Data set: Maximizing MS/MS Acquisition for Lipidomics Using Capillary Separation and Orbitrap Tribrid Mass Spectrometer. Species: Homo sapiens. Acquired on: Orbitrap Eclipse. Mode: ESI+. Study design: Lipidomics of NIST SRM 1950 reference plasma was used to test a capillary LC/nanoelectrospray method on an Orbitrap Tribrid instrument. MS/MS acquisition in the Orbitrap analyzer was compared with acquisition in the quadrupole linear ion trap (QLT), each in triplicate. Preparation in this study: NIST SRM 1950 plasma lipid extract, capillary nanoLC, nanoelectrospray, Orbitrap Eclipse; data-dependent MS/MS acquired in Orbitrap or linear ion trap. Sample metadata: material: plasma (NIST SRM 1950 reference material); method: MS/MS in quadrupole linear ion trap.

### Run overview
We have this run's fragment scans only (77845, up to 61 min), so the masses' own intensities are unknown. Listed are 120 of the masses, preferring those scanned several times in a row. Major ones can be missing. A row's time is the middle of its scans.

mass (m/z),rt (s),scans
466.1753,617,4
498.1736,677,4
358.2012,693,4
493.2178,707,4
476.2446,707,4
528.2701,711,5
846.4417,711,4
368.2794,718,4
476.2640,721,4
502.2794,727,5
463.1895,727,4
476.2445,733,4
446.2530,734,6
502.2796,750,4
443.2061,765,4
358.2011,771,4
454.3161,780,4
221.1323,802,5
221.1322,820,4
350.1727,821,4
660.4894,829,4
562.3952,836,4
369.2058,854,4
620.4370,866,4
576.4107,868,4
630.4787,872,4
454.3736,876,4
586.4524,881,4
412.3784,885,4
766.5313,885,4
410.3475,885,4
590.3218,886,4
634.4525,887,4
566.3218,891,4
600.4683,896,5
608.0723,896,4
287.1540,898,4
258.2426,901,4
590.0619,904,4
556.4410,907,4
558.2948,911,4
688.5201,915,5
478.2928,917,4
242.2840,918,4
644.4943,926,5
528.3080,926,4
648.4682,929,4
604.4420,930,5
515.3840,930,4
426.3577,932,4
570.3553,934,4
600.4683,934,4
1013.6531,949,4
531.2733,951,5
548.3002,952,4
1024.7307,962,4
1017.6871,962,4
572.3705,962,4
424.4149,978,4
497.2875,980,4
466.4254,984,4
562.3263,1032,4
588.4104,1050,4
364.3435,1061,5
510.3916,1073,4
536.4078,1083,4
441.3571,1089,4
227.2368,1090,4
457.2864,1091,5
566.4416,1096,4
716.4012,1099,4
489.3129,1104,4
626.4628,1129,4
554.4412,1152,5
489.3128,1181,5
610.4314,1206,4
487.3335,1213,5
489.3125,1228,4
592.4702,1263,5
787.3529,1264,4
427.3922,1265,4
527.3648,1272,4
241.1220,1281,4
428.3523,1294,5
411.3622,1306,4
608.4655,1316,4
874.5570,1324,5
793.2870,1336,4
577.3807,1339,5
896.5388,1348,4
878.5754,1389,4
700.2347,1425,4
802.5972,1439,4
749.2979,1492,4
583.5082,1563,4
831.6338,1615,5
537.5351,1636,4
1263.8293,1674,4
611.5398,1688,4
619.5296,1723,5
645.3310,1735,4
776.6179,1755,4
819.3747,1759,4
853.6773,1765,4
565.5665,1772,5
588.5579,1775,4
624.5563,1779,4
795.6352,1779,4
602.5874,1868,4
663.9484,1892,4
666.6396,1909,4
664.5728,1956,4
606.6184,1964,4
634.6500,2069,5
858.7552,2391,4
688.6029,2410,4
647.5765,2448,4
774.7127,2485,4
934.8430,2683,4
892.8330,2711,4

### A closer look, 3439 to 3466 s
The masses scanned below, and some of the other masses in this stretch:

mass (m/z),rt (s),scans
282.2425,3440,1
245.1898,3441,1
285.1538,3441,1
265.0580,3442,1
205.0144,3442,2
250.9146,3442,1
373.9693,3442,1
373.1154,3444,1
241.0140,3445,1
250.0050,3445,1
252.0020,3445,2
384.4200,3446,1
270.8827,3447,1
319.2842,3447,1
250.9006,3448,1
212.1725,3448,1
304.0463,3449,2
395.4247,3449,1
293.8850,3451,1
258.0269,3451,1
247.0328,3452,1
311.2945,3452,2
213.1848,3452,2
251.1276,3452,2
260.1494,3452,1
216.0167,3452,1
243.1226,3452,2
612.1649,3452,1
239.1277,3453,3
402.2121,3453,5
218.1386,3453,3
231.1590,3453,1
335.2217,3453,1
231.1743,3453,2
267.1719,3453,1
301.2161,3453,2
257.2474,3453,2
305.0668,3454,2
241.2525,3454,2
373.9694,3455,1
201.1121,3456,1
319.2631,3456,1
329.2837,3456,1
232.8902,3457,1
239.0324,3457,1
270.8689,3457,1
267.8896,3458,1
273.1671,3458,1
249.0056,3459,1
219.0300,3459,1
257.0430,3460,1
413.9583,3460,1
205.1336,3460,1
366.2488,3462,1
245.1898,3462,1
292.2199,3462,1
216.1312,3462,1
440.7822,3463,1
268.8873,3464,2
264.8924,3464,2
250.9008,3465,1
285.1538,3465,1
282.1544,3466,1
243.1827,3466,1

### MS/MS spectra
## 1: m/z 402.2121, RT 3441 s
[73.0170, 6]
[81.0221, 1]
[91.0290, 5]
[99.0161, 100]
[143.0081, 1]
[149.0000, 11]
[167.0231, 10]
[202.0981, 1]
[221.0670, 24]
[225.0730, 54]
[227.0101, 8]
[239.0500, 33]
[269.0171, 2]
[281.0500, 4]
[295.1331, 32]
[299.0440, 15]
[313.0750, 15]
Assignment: Likely siloxane background ion. This scan alone may not settle the call. Confidence 0.93.

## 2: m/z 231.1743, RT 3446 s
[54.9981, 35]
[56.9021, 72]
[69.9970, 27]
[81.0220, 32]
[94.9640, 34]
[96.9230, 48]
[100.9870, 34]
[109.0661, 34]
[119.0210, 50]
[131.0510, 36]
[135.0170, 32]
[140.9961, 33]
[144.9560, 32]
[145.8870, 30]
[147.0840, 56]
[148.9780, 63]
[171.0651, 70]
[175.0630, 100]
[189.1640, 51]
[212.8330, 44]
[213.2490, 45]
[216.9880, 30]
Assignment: Precursor loses C2H2O to 189.1640. Formula: undetermined. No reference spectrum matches.

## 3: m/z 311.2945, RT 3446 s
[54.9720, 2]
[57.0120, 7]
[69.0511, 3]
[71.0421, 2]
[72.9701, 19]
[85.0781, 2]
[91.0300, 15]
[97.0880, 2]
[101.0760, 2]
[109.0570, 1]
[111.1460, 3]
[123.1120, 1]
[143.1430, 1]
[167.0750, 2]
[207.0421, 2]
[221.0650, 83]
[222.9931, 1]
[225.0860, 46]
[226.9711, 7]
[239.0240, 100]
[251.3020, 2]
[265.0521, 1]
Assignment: Best ion formula, uncertain: C20H39O2+. Much of the strong signal is not assigned to this ion.

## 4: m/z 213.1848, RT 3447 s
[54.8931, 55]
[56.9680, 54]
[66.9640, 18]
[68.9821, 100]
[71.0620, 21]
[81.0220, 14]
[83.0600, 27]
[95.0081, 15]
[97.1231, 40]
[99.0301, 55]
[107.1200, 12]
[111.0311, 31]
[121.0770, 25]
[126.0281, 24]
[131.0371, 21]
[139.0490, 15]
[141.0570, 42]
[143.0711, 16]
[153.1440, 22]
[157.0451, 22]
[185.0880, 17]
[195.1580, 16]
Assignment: Best ion formula, uncertain: C13H25O2+. Much of the strong signal is not assigned to this ion.

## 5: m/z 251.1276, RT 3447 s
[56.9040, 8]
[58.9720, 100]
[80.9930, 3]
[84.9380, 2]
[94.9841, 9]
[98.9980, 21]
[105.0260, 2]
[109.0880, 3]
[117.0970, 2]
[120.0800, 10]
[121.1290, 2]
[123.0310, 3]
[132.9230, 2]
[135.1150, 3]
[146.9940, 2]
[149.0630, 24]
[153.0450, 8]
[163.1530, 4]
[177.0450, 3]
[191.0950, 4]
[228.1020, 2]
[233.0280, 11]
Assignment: Best ion formula, uncertain: C14H19O4+. This scan alone may not settle the call. Much of the strong signal is not assigned to this ion.

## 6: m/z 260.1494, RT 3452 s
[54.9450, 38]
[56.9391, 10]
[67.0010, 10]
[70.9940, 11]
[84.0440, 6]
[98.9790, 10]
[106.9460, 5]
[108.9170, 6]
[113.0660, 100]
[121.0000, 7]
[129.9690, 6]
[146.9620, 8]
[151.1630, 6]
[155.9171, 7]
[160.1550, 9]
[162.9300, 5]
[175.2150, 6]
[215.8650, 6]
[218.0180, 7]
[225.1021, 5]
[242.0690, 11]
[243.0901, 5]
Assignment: Best ion formula, uncertain: C12H22NO5+. Much of the strong signal is not assigned to this ion.

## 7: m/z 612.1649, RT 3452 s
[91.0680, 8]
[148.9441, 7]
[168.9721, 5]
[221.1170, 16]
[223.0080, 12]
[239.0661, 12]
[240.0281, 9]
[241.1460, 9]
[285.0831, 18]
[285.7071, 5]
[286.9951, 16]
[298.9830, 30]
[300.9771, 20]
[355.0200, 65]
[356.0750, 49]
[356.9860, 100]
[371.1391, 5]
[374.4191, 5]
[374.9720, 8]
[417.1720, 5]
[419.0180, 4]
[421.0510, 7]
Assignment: Ranked ion formulas (unconfirmed): C29H30N3O10S+ 0.10. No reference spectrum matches.

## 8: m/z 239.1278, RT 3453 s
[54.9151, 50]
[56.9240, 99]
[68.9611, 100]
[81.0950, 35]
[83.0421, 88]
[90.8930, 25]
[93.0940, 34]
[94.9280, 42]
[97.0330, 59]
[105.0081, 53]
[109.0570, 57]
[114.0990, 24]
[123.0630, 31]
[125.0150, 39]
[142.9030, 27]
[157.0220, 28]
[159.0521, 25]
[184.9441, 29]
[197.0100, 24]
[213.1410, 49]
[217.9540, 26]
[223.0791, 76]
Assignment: Composition C13H19O4+; not identified further. This scan alone may not settle the call. Much of the strong signal is not assigned to this ion.

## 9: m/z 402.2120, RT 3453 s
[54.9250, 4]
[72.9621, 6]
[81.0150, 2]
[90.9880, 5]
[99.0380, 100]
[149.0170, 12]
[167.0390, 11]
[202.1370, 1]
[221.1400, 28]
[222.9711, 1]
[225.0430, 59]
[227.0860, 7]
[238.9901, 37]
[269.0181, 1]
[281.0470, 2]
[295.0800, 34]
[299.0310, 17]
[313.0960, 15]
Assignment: Likely siloxane background ion. This scan alone may not settle the call. Confidence 0.93.

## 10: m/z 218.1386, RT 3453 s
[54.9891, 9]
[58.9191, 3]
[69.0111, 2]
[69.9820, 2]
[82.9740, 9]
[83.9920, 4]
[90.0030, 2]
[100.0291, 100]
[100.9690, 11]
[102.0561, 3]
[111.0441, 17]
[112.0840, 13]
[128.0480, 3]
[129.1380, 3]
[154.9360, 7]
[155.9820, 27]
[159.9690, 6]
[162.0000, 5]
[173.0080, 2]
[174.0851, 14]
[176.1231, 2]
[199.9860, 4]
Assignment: Best ion formula, uncertain: C10H20NO4+. Much of the strong signal is not assigned to this ion.

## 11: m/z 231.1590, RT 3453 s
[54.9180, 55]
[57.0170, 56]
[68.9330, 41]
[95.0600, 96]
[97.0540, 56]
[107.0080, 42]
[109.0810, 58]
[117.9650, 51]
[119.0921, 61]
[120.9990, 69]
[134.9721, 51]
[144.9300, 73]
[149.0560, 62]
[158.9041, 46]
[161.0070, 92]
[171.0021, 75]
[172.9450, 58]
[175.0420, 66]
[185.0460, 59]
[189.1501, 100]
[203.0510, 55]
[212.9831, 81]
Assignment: Formula: undetermined. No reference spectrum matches.

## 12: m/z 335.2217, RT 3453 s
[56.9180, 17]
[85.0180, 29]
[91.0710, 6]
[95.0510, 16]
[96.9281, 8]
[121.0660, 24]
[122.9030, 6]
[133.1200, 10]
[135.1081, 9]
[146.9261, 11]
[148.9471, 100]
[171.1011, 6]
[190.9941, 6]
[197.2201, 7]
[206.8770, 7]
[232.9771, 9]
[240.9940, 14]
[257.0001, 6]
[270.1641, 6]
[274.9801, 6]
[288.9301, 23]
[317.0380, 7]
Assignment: Best ion formula, uncertain: C20H31O4+.

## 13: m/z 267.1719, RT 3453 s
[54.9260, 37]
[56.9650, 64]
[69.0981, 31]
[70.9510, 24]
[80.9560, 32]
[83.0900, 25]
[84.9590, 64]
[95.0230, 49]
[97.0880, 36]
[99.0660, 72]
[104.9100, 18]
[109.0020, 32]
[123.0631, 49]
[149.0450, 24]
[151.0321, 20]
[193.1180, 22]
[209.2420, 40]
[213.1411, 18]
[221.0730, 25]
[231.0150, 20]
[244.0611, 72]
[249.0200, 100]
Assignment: Formula: undetermined. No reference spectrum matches.

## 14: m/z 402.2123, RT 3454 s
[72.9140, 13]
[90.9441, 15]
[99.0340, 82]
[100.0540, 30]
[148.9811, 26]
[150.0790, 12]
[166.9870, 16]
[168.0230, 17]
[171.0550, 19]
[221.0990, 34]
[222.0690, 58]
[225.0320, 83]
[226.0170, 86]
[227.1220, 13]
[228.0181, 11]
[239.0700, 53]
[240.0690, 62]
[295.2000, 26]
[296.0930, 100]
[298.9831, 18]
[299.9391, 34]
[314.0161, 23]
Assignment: Likely siloxane background ion. This scan alone may not settle the call. Confidence 0.93.

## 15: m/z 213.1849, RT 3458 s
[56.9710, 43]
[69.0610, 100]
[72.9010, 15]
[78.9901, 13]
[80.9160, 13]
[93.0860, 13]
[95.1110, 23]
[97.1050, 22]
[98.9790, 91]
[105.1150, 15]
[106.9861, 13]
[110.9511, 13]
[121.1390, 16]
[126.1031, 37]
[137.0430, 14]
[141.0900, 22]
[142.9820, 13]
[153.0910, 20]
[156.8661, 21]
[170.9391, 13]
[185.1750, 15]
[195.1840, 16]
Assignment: Best ion formula, uncertain: C13H25O2+. Much of the strong signal is not assigned to this ion.

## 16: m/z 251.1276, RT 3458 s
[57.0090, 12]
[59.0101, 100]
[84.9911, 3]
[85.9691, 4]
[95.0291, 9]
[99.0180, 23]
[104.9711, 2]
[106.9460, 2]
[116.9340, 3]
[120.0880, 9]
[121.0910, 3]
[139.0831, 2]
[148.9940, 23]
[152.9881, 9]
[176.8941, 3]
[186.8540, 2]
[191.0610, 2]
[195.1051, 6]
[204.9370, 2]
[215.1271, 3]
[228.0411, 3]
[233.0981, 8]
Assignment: Best ion formula, uncertain: C14H19O4+. This scan alone may not settle the call. Much of the strong signal is not assigned to this ion.

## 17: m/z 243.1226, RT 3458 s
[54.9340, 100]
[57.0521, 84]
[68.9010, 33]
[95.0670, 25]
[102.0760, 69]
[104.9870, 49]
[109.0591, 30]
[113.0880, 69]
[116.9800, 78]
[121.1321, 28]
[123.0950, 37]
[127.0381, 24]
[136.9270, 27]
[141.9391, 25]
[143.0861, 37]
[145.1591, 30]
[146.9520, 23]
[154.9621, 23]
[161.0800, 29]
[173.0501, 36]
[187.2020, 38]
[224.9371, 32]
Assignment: Best ion formula, uncertain: C12H19O5+. Another ion of the same compound would help confirm this. Much of the strong signal is not assigned to this ion.

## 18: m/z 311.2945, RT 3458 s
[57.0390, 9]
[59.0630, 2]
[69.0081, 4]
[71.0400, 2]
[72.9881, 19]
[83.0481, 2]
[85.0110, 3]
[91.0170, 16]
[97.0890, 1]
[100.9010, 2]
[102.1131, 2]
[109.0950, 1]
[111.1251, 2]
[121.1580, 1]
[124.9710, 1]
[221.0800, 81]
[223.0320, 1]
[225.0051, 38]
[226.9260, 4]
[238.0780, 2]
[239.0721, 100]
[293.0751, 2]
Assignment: Best ion formula, uncertain: C20H39O2+. Much of the strong signal is not assigned to this ion.

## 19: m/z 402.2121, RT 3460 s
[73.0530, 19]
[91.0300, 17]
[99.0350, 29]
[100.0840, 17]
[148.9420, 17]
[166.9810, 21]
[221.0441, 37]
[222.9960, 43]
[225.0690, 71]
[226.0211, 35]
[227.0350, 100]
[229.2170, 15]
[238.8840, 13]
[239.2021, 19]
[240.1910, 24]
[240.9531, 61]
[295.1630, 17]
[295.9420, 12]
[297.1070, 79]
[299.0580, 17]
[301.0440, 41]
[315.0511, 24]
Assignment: Likely siloxane background ion. This scan alone may not settle the call. Confidence 0.93.

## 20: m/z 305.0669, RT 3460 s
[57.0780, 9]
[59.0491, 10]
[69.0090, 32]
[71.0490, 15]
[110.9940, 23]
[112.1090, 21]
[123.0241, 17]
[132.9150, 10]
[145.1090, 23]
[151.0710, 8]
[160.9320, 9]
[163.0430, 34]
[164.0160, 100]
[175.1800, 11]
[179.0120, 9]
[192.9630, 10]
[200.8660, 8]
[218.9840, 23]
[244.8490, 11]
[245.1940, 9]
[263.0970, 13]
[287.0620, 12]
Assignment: Formula: undetermined. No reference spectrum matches.

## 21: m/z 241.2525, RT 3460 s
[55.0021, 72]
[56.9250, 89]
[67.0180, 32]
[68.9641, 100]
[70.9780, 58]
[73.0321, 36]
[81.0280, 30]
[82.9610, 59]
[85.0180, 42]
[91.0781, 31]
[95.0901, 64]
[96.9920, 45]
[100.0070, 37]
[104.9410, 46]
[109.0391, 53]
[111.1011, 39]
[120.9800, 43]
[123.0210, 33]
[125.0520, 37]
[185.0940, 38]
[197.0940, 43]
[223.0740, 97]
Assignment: Best ion formula, uncertain: C16H33O+. Much of the strong signal is not assigned to this ion.

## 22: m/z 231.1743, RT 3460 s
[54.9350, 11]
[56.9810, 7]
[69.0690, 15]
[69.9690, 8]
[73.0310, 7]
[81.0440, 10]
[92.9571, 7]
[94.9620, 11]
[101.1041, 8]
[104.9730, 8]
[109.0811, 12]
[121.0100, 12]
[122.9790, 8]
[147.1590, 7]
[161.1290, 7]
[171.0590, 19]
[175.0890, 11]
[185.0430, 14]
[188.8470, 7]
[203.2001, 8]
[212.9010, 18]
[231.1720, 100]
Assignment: Formula: undetermined. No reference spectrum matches.

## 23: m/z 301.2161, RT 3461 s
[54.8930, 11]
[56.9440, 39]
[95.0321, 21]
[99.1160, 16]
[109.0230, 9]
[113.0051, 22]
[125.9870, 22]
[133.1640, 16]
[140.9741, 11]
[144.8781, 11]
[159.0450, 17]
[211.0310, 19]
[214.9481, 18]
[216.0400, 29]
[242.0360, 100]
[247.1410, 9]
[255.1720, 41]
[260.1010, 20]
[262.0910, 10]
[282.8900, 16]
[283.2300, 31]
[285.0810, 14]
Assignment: Best ion formula, uncertain: C20H29O2+. Much of the strong signal is not assigned to this ion.

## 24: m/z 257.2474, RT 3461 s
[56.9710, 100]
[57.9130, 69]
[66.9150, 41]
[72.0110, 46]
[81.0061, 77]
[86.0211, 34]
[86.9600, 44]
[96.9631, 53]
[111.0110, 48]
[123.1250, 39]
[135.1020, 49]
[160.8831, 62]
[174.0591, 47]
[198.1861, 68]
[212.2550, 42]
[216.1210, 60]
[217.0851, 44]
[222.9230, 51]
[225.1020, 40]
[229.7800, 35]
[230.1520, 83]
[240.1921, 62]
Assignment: Best ion formula, uncertain: C16H33O2+. Much of the strong signal is not assigned to this ion.

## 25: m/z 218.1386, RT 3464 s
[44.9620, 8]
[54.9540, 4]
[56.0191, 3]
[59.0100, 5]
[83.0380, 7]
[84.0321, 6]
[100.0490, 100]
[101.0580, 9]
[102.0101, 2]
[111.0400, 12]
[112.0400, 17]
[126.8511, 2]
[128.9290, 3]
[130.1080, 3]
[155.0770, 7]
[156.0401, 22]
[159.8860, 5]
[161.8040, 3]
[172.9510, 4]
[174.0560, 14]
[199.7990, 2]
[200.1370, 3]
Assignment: Composition C10H20NO4+; not identified further. This scan alone may not settle the call. Much of the strong signal is not assigned to this ion.

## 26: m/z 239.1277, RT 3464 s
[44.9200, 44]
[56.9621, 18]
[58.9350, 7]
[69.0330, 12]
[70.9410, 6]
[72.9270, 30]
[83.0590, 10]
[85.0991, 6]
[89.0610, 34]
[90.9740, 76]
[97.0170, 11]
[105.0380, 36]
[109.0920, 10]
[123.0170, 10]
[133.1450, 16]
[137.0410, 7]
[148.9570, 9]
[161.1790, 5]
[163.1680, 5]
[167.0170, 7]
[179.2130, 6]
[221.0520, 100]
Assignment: Composition C13H19O4+; not identified further. This scan alone may not settle the call. Much of the strong signal is not assigned to this ion.

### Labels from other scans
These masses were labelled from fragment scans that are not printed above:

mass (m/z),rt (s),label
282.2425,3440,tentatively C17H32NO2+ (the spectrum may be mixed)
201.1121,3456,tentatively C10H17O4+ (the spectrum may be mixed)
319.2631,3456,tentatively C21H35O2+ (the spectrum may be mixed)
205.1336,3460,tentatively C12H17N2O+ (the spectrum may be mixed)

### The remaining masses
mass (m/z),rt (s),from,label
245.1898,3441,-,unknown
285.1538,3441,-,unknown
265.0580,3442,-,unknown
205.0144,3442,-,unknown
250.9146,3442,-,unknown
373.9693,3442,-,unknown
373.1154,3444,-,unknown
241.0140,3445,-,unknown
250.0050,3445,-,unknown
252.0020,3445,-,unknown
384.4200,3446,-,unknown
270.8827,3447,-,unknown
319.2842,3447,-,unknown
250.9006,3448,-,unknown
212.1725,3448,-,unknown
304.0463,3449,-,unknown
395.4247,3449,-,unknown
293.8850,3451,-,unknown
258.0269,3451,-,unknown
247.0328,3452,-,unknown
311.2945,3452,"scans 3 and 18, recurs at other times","tentatively C20H39O2+ (the spectrum may be mixed) (perhaps background, or a peak's tail)"
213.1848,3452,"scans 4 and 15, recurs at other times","tentatively C13H25O2+ (the spectrum may be mixed) (perhaps background, or a peak's tail)"
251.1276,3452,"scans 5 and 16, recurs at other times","tentatively C14H19O4+ (the spectrum may be mixed) (perhaps background, or a peak's tail)"
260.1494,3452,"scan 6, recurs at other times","tentatively C12H22NO5+ (the spectrum may be mixed) (perhaps background, or a peak's tail)"
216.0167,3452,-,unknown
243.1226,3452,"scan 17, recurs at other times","tentatively C12H19O5+ (the spectrum may be mixed) (perhaps background, or a peak's tail)"
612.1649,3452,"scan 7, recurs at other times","unknown (perhaps background, or a peak's tail)"
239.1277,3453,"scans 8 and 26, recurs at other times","probably C13H19O4+ (the spectrum may be mixed) (perhaps background, or a peak's tail)"
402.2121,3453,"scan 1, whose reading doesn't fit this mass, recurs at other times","unknown (perhaps background, or a peak's tail)"
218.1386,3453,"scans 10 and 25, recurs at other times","tentatively C10H20NO4+ (the spectrum may be mixed) (perhaps background, or a peak's tail)"
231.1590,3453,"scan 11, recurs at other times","unknown (perhaps background, or a peak's tail)"
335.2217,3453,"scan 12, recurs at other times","tentatively C20H31O4+ (perhaps background, or a peak's tail)"
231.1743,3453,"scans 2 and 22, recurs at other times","unknown (perhaps background, or a peak's tail)"
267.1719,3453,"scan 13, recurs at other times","unknown (perhaps background, or a peak's tail)"
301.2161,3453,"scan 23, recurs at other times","tentatively C20H29O2+ (the spectrum may be mixed) (perhaps background, or a peak's tail)"
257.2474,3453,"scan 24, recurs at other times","tentatively C16H33O2+ (the spectrum may be mixed) (perhaps background, or a peak's tail)"
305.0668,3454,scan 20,unknown
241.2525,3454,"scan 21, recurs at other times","tentatively C16H33O+ (the spectrum may be mixed) (perhaps background, or a peak's tail)"
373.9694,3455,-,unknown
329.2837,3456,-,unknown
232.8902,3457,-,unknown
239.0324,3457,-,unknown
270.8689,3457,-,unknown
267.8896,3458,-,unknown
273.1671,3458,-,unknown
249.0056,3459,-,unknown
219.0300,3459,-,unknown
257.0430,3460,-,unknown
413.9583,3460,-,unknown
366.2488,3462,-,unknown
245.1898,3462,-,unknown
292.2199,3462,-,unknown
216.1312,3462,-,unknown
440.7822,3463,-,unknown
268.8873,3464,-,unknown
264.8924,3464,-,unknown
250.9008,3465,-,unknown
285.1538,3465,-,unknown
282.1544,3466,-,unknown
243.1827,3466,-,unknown